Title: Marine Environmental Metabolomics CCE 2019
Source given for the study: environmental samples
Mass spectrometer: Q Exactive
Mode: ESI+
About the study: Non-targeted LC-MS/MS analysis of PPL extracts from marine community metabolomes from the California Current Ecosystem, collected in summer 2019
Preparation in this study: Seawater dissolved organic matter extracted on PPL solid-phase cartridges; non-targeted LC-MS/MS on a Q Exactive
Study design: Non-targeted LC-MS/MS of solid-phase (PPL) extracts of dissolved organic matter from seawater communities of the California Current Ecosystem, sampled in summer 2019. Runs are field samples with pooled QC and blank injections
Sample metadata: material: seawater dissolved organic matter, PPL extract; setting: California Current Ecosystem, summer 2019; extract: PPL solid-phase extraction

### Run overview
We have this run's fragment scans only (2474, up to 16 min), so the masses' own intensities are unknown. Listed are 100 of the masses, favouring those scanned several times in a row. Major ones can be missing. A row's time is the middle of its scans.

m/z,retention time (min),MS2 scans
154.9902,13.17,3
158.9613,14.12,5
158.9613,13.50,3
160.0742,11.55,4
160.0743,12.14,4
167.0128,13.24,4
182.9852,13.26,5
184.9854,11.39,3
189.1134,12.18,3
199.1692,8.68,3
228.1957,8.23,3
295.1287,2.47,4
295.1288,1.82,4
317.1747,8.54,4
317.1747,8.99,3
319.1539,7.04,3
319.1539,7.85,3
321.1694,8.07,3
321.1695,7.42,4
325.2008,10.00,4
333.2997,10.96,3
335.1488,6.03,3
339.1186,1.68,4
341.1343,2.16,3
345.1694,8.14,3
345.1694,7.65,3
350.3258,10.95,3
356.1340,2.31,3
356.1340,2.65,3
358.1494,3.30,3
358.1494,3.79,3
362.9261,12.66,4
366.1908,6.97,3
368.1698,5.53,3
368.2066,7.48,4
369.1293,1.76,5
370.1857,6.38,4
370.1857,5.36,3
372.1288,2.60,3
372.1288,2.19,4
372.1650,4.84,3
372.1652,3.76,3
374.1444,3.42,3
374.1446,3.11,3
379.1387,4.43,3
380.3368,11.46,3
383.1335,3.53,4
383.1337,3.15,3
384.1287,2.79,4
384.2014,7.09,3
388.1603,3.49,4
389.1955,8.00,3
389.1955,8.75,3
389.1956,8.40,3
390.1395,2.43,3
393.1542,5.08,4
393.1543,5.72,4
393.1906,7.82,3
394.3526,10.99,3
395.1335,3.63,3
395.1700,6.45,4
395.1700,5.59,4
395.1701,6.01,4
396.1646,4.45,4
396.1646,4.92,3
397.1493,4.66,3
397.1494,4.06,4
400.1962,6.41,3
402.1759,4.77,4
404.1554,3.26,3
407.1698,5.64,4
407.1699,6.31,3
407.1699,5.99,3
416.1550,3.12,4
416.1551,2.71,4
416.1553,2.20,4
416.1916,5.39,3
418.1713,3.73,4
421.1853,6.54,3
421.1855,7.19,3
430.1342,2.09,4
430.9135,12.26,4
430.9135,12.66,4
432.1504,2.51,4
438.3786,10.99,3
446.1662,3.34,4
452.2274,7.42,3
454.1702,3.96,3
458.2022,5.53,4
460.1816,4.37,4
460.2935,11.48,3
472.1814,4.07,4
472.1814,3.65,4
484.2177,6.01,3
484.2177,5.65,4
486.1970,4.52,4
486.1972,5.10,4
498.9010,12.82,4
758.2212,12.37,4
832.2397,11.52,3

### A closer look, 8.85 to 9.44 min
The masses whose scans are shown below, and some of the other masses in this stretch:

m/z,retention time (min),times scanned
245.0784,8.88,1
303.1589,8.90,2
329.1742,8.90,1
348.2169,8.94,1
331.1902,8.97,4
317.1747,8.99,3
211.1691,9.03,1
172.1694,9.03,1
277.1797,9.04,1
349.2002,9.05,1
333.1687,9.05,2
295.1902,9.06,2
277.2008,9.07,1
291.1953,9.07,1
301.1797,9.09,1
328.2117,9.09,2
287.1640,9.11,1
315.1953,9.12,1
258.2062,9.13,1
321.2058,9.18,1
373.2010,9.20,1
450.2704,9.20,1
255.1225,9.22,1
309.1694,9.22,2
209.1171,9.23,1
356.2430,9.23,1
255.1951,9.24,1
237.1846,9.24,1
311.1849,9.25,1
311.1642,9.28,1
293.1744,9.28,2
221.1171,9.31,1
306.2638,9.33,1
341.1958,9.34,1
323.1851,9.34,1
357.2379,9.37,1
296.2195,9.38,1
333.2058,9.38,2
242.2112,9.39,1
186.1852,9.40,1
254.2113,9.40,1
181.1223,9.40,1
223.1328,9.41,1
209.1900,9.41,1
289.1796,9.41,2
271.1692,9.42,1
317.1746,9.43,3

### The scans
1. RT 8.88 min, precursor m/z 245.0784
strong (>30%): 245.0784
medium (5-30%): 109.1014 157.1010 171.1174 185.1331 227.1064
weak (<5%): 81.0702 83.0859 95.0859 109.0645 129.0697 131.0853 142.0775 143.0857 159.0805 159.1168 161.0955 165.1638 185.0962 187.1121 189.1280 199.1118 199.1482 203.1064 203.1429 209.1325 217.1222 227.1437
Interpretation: Tentative composition C12H14NaO4+.

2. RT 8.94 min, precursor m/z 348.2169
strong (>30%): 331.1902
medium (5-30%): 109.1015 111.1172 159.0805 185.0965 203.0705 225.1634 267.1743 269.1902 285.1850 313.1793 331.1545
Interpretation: Ion C20H30NO4+, likely [M+NH4]+ of C20H26O4; structure open.

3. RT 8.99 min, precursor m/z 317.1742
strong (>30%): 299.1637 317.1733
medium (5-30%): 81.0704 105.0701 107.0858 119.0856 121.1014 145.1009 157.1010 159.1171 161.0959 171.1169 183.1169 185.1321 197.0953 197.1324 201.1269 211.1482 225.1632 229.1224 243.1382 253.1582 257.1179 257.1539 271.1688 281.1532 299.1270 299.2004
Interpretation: Losses from the precursor: H2O to 299.1637, CH2O2 to 271.1688, C2H4O2 to 257.1539, C6H10O4 to 171.1169. By mass alone: 171.1169 C13H15+, 159.1171 C12H15+, 121.1014 C9H13+, 119.0856 C9H11+, 107.0858 C8H11+, 105.0701 C8H9+, 81.0704 C6H9+. No formula scored well. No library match.

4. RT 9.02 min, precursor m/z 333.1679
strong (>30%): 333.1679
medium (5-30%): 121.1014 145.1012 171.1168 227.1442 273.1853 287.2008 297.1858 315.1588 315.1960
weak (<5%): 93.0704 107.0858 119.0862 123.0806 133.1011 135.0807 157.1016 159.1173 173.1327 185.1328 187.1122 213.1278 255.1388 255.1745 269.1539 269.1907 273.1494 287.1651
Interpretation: Losses from the precursor: H2O to 315.1588, CH2O2 + H2O to 269.1539, C6H10O5 to 171.1168. By mass alone: 173.1327 C13H17+, 171.1168 C13H15+, 159.1173 C12H15+, 157.1016 C12H13+, 145.1012 C11H13+, 135.0807 C9H11O+, 133.1011 C10H13+, 123.0806 C8H11O+, 121.1014 C9H13+, 119.0862 C9H11+, 107.0858 C8H11+, 93.0704 C7H9+. No formula scored well. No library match.

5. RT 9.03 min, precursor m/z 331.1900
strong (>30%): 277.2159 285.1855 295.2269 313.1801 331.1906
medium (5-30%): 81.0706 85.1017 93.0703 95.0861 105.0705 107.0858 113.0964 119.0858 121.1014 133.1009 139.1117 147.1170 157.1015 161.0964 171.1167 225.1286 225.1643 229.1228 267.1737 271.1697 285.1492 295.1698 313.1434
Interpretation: Ion formula C20H27O4+; adduct and structure open.
Assigned peaks:
331.1906 = C20H27O4+ (precursor)
313.1801 = C20H25O3+ loss of H2O
295.1698 = C20H23O2+ loss of 2 H2O
285.1855 = C19H25O2+ loss of CH2O2
285.1492 = C18H21O3+ loss of C2H6O
271.1697 = C18H23O2+ loss of C2H4O2
229.1228 = C15H17O2+
225.1643 = C17H21+
225.1286 = C16H17O+
171.1167 = C13H15+
161.0964 = C11H13O+
157.1015 = C12H13+
147.1170 = C11H15+
139.1117 = C9H15O+
133.1009 = C10H13+
121.1014 = C9H13+
119.0858 = C9H11+
113.0964 = C7H13O+
107.0858 = C8H11+
105.0705 = C8H9+
95.0861 = C7H11+
93.0703 = C7H9+
85.1017 = C6H13+
81.0706 = C6H9+

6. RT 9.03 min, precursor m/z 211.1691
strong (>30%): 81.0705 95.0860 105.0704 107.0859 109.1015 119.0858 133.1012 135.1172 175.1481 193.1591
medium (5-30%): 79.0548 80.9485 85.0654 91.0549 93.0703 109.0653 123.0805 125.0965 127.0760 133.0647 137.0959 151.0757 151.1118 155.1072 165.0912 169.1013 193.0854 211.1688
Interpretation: Ion C13H23O2+, likely [M+H]+ of C13H22O2; structure open.
Assigned peaks:
211.1688 = C13H23O2+ (precursor)
193.1591 = C13H21O+ loss of H2O
175.1481 = C13H19+ loss of 2 H2O
155.1072 = C9H15O2+ loss of C4H8
151.1118 = C10H15O+ loss of C3H8O
137.0959 = C9H13O+ loss of C4H10O
135.1172 = C10H15+ loss of C3H8O2
133.1012 = C10H13+
127.0760 = C7H11O2+ loss of C6H12
125.0965 = C8H13O+ loss of C5H10O
123.0805 = C8H11O+ loss of C5H12O
109.1015 = C8H13+
109.0653 = C7H9O+
107.0859 = C8H11+
105.0704 = C8H9+
95.0860 = C7H11+
93.0703 = C7H9+
91.0549 = C7H7+
85.0654 = C5H9O+
81.0705 = C6H9+
79.0548 = C6H7+

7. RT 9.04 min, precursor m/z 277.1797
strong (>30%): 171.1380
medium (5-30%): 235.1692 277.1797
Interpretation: Ion C17H25O3+, likely [M+H]+ of C17H24O3; structure open.
Candidates for C17H24O3 [M+H]+, with the chance of each:
Onchidal, C=C1CCCC(C)(C)C1CC=C(C=O)C=COC(C)=O (18%)
CC1(C)CC(O)C2OC(c3ccccc3)OCC2(C)C1 (11%)
CC1(C)CC(=O)C2=C(C1)OC(=O)CC2C1CCCCC1 (4%)
something else (67%)
Assigned peaks:
277.1797 = C17H25O3+ (precursor)
235.1692 = C15H23O2+ loss of C2H2O
171.1380 = C10H19O2+

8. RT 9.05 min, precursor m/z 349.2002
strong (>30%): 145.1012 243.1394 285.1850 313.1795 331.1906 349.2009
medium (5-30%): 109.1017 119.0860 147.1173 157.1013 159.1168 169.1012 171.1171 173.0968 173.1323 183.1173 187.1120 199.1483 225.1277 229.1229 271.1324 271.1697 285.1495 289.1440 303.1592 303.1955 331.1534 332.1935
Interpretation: Ion C20H29O5+, likely [M+H]+ of C20H28O5; structure open.
Assigned peaks:
349.2009 = C20H29O5+ (precursor)
331.1906 = C20H27O4+ loss of H2O
303.1955 = C19H27O3+ loss of CH2O2
303.1592 = C18H23O4+ loss of C2H6O
289.1440 = C17H21O4+ loss of C3H8O
285.1850 = C19H25O2+ loss of CH2O2 + H2O
285.1495 = C18H21O3+
271.1697 = C18H23O2+ loss of C2H6O3
243.1394 = C16H19O2+
229.1229 = C15H17O2+
199.1483 = C15H19+
187.1120 = C13H15O+
183.1173 = C14H15+
173.1323 = C13H17+
173.0968 = C12H13O+
171.1171 = C13H15+
169.1012 = C13H13+
159.1168 = C12H15+
157.1013 = C12H13+
147.1173 = C11H15+
145.1012 = C11H13+
119.0860 = C9H11+
109.1017 = C8H13+

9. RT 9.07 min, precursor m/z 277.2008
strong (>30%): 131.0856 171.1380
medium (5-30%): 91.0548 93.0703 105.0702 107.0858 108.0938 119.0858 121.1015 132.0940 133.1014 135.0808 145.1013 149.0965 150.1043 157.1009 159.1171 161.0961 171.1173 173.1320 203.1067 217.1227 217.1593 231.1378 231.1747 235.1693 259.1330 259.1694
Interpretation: Ion C14H29O5+, likely [M+H]+ of C14H28O5; structure open. A better scan would help confirm this.
Candidates for C14H28O5 [M+H]+, with the chance of each:
2-[2-(2-hydroxyethoxy)ethoxy]ethyl octanoate, CCCCCCCC(=O)OCCOCCOCCO (16%)
something else (84%)
Assigned peaks:
173.1320 = C13H17+
171.1380 = C10H19O2+
161.0961 = C11H13O+
159.1171 = C12H15+
149.0965 = C10H13O+
145.1013 = C11H13+
135.0808 = C9H11O+
133.1014 = C10H13+
131.0856 = C10H11+
121.1015 = C9H13+
119.0858 = C9H11+
107.0858 = C8H11+
105.0702 = C8H9+
93.0703 = C7H9+
91.0548 = C7H7+

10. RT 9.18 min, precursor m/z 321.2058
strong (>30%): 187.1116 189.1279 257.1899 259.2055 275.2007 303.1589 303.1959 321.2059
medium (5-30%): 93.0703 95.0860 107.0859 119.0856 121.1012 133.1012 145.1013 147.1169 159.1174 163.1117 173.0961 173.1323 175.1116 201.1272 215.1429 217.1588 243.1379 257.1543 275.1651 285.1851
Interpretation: Ion C19H29O4+, likely [M+H]+ of C19H28O4; structure open.
Assigned peaks:
321.2059 = C19H29O4+ (precursor)
303.1959 = C19H27O3+ loss of H2O
285.1851 = C19H25O2+ loss of 2 H2O
275.2007 = C18H27O2+ loss of CH2O2
275.1651 = C17H23O3+ loss of C2H6O
259.2055 = C18H27O+ loss of CH2O3
257.1899 = C18H25O+ loss of CH2O2 + H2O
257.1543 = C17H21O2+
243.1379 = C16H19O2+
217.1588 = C15H21O+
215.1429 = C15H19O+
201.1272 = C14H17O+
189.1279 = C13H17O+
187.1116 = C13H15O+
175.1116 = C12H15O+
173.1323 = C13H17+
173.0961 = C12H13O+
163.1117 = C11H15O+
159.1174 = C12H15+
147.1169 = C11H15+
145.1013 = C11H13+
133.1012 = C10H13+
121.1012 = C9H13+
119.0856 = C9H11+
107.0859 = C8H11+
95.0860 = C7H11+
93.0703 = C7H9+

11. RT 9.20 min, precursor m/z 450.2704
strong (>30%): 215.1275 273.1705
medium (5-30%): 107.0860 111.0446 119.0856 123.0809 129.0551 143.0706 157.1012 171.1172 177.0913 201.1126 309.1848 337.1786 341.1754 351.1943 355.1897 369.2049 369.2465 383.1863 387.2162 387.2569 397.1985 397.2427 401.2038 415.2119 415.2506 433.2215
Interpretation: Ion C21H40NO9+, likely [M+NH4]+ of C21H36O9; structure open. A better scan would help confirm this.
Assigned peaks:
273.1705 = C14H25O5+
215.1275 = C11H19O4+
201.1126 = C10H17O4+
177.0913 = C11H13O2+
171.1172 = C13H15+
157.1012 = C12H13+
143.0706 = C7H11O3+
129.0551 = C6H9O3+
123.0809 = C8H11O+
119.0856 = C9H11+
111.0446 = C6H7O2+
107.0860 = C8H11+

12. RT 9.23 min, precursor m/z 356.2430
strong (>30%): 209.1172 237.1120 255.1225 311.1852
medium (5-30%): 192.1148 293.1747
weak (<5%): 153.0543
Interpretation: Ion C19H34NO5+, likely [M+NH4]+ of C19H30O5; structure open.
Assigned peaks:
311.1852 = C17H27O5+ loss of C2H7N
293.1747 = C17H25O4+
255.1225 = C13H19O5+
209.1172 = C12H17O3+
153.0543 = C8H9O3+

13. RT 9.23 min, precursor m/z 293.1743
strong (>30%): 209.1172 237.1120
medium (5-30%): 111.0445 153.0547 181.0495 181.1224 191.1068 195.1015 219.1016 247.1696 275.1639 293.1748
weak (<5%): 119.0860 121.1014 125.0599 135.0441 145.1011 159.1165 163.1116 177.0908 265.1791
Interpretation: Ion C17H25O4+, likely [M+H]+ of C17H24O4; structure open.
Assigned peaks:
293.1748 = C17H25O4+ (precursor)
247.1696 = C16H23O2+ loss of CH2O2
237.1120 = C13H17O4+ loss of C4H8
219.1016 = C13H15O3+ loss of C4H10O
209.1172 = C12H17O3+ loss of C5H8O
195.1015 = C11H15O3+ loss of C6H10O
191.1068 = C12H15O2+
181.1224 = C11H17O2+
181.0495 = C9H9O4+
177.0908 = C11H13O2+
163.1116 = C11H15O+
159.1165 = C12H15+
153.0547 = C8H9O3+
145.1011 = C11H13+
135.0441 = C8H7O2+
125.0599 = C7H9O2+
121.1014 = C9H13+
119.0860 = C9H11+
111.0445 = C6H7O2+

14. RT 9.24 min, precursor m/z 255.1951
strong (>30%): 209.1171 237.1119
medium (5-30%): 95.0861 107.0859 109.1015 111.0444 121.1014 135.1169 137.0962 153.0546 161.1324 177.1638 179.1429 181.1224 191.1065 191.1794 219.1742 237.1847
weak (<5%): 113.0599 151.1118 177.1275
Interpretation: Ion formula C15H27O3+; adduct and structure open. Much of the strong signal is not assigned to this ion.

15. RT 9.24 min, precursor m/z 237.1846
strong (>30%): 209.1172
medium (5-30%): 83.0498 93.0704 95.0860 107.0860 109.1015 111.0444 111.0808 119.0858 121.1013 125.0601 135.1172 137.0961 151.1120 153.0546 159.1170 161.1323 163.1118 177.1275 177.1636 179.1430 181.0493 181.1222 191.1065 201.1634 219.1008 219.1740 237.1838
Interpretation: Ion C15H25O2+, likely [M+H]+ of C15H24O2; structure open. Much of the strong signal is not assigned to this ion.

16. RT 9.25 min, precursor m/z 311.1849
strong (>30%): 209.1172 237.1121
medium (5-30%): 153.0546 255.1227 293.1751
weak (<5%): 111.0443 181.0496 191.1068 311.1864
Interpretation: Tentative composition C17H27O5+.
Assigned peaks:
311.1864 = C17H27O5+ (precursor)
293.1751 = C17H25O4+ loss of H2O
255.1227 = C13H19O5+ loss of C4H8
237.1121 = C13H17O4+ loss of C4H10O
209.1172 = C12H17O3+
191.1068 = C12H15O2+
181.0496 = C9H9O4+
153.0546 = C8H9O3+
111.0443 = C6H7O2+

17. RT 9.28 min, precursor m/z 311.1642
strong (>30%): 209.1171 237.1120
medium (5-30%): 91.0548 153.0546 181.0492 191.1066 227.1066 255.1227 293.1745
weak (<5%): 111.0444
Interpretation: Ion formula C20H23O3+; adduct and structure open. A better scan would help confirm this.
Candidates, with the chance of each:
Crocetin, CC(C=CC=C(C)C(=O)O)=CC=CC=C(C)C=CC=C(C)C(=O)O as [M+H-H2O]+ (32%)
CC(C=O)=CC=CC(C)=CC=CC=C(C)C=CC=C(C=O)C=O as [M+H]+ (in silico) (3%)
something else (65%)
Assigned peaks:
227.1066 = C15H15O2+ loss of C5H8O
209.1171 = C12H17O3+
191.1066 = C12H15O2+
153.0546 = C8H9O3+
111.0444 = C6H7O2+
91.0548 = C7H7+

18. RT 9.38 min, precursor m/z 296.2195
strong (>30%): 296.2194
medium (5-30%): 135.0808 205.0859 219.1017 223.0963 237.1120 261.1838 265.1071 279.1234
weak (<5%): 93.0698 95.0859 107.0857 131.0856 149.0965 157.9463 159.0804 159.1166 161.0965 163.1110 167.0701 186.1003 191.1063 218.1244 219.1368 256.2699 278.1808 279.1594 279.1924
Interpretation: Tentative composition C15H31NNaO3+. Another ion of the same compound would help confirm this.

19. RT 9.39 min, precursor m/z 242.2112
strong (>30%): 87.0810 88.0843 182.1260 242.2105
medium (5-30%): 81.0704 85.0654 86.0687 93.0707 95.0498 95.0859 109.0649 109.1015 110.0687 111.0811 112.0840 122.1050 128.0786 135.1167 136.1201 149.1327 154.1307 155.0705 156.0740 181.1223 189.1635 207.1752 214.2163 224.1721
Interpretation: Tentative composition C14H28NO2+.

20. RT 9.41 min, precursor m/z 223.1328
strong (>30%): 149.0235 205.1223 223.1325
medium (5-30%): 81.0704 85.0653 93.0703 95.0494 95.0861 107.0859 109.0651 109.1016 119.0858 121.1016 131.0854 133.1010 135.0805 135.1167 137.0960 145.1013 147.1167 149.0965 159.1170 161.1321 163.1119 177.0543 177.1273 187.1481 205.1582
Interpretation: Ion C13H19O3+, likely [M+H]+ of C13H18O3; structure open.
Assigned peaks:
223.1325 = C13H19O3+ (precursor)
205.1223 = C13H17O2+ loss of H2O
177.1273 = C12H17O+ loss of CH2O2
163.1119 = C11H15O+ loss of C2H4O2
161.1321 = C12H17+ loss of CH2O3
159.1170 = C12H15+ loss of CH2O2 + H2O
149.0965 = C10H13O+ loss of C3H6O2
147.1167 = C11H15+ loss of C2H4O3
145.1013 = C11H13+ loss of C2H6O3
137.0960 = C9H13O+ loss of C4H6O2
135.1167 = C10H15+ loss of C3H4O3
135.0805 = C9H11O+ loss of C4H8O2
133.1010 = C10H13+ loss of C3H6O3
131.0854 = C10H11+ loss of C3H8O3
121.1016 = C9H13+
119.0858 = C9H11+
109.1016 = C8H13+
109.0651 = C7H9O+
107.0859 = C8H11+
95.0861 = C7H11+
95.0494 = C6H7O+
93.0703 = C7H9+
85.0653 = C5H9O+
81.0704 = C6H9+

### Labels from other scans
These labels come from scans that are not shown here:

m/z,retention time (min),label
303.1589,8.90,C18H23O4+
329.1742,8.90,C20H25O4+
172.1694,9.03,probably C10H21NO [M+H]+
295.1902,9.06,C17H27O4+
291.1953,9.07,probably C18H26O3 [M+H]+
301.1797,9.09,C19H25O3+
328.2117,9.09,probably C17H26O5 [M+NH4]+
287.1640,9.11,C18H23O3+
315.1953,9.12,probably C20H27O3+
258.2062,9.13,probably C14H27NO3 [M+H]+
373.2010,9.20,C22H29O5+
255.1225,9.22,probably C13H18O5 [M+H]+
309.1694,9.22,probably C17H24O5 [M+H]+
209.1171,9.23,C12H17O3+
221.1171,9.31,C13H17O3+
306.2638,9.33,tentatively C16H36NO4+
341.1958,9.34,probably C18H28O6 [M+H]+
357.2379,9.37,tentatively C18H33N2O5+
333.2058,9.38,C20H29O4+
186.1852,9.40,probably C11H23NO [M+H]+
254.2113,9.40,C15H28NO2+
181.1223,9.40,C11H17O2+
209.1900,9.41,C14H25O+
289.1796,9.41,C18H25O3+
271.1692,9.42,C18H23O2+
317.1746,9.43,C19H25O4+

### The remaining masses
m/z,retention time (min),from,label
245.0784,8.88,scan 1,tentatively C12H14NaO4+
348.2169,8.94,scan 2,probably C20H26O4 [M+NH4]+
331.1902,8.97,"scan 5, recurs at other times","C20H27O4+ (perhaps background, or a peak's tail)"
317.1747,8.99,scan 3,unknown
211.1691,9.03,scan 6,probably C13H22O2 [M+H]+
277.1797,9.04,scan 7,probably C17H24O3 [M+H]+
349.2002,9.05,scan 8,probably C20H28O5 [M+H]+
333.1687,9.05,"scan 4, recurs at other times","unknown (perhaps background, or a peak's tail)"
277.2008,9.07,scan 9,probably C14H28O5 [M+H]+
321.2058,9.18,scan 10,probably C19H28O4 [M+H]+
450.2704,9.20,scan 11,probably C21H36O9 [M+NH4]+
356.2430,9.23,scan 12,probably C19H30O5 [M+NH4]+
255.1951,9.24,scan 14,probably C15H27O3+ (the spectrum may be mixed)
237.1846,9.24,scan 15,probably C15H24O2 [M+H]+ (the spectrum may be mixed)
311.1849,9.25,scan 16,tentatively C17H27O5+
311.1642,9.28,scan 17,probably C20H23O3+
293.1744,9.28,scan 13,probably C17H24O4 [M+H]+
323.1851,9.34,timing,probably [M+H-H2O]+ of the molecule that gives 341.1958 (C18H28O6)
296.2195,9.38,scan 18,tentatively C15H31NNaO3+
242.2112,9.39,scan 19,tentatively C14H28NO2+
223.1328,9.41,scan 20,probably C13H18O3 [M+H]+

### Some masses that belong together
- At 9.34 min, 2 masses probably come from one molecule, C18H28O6: 341.1958 [M+H]+ and 323.1851 [M+H-H2O]+.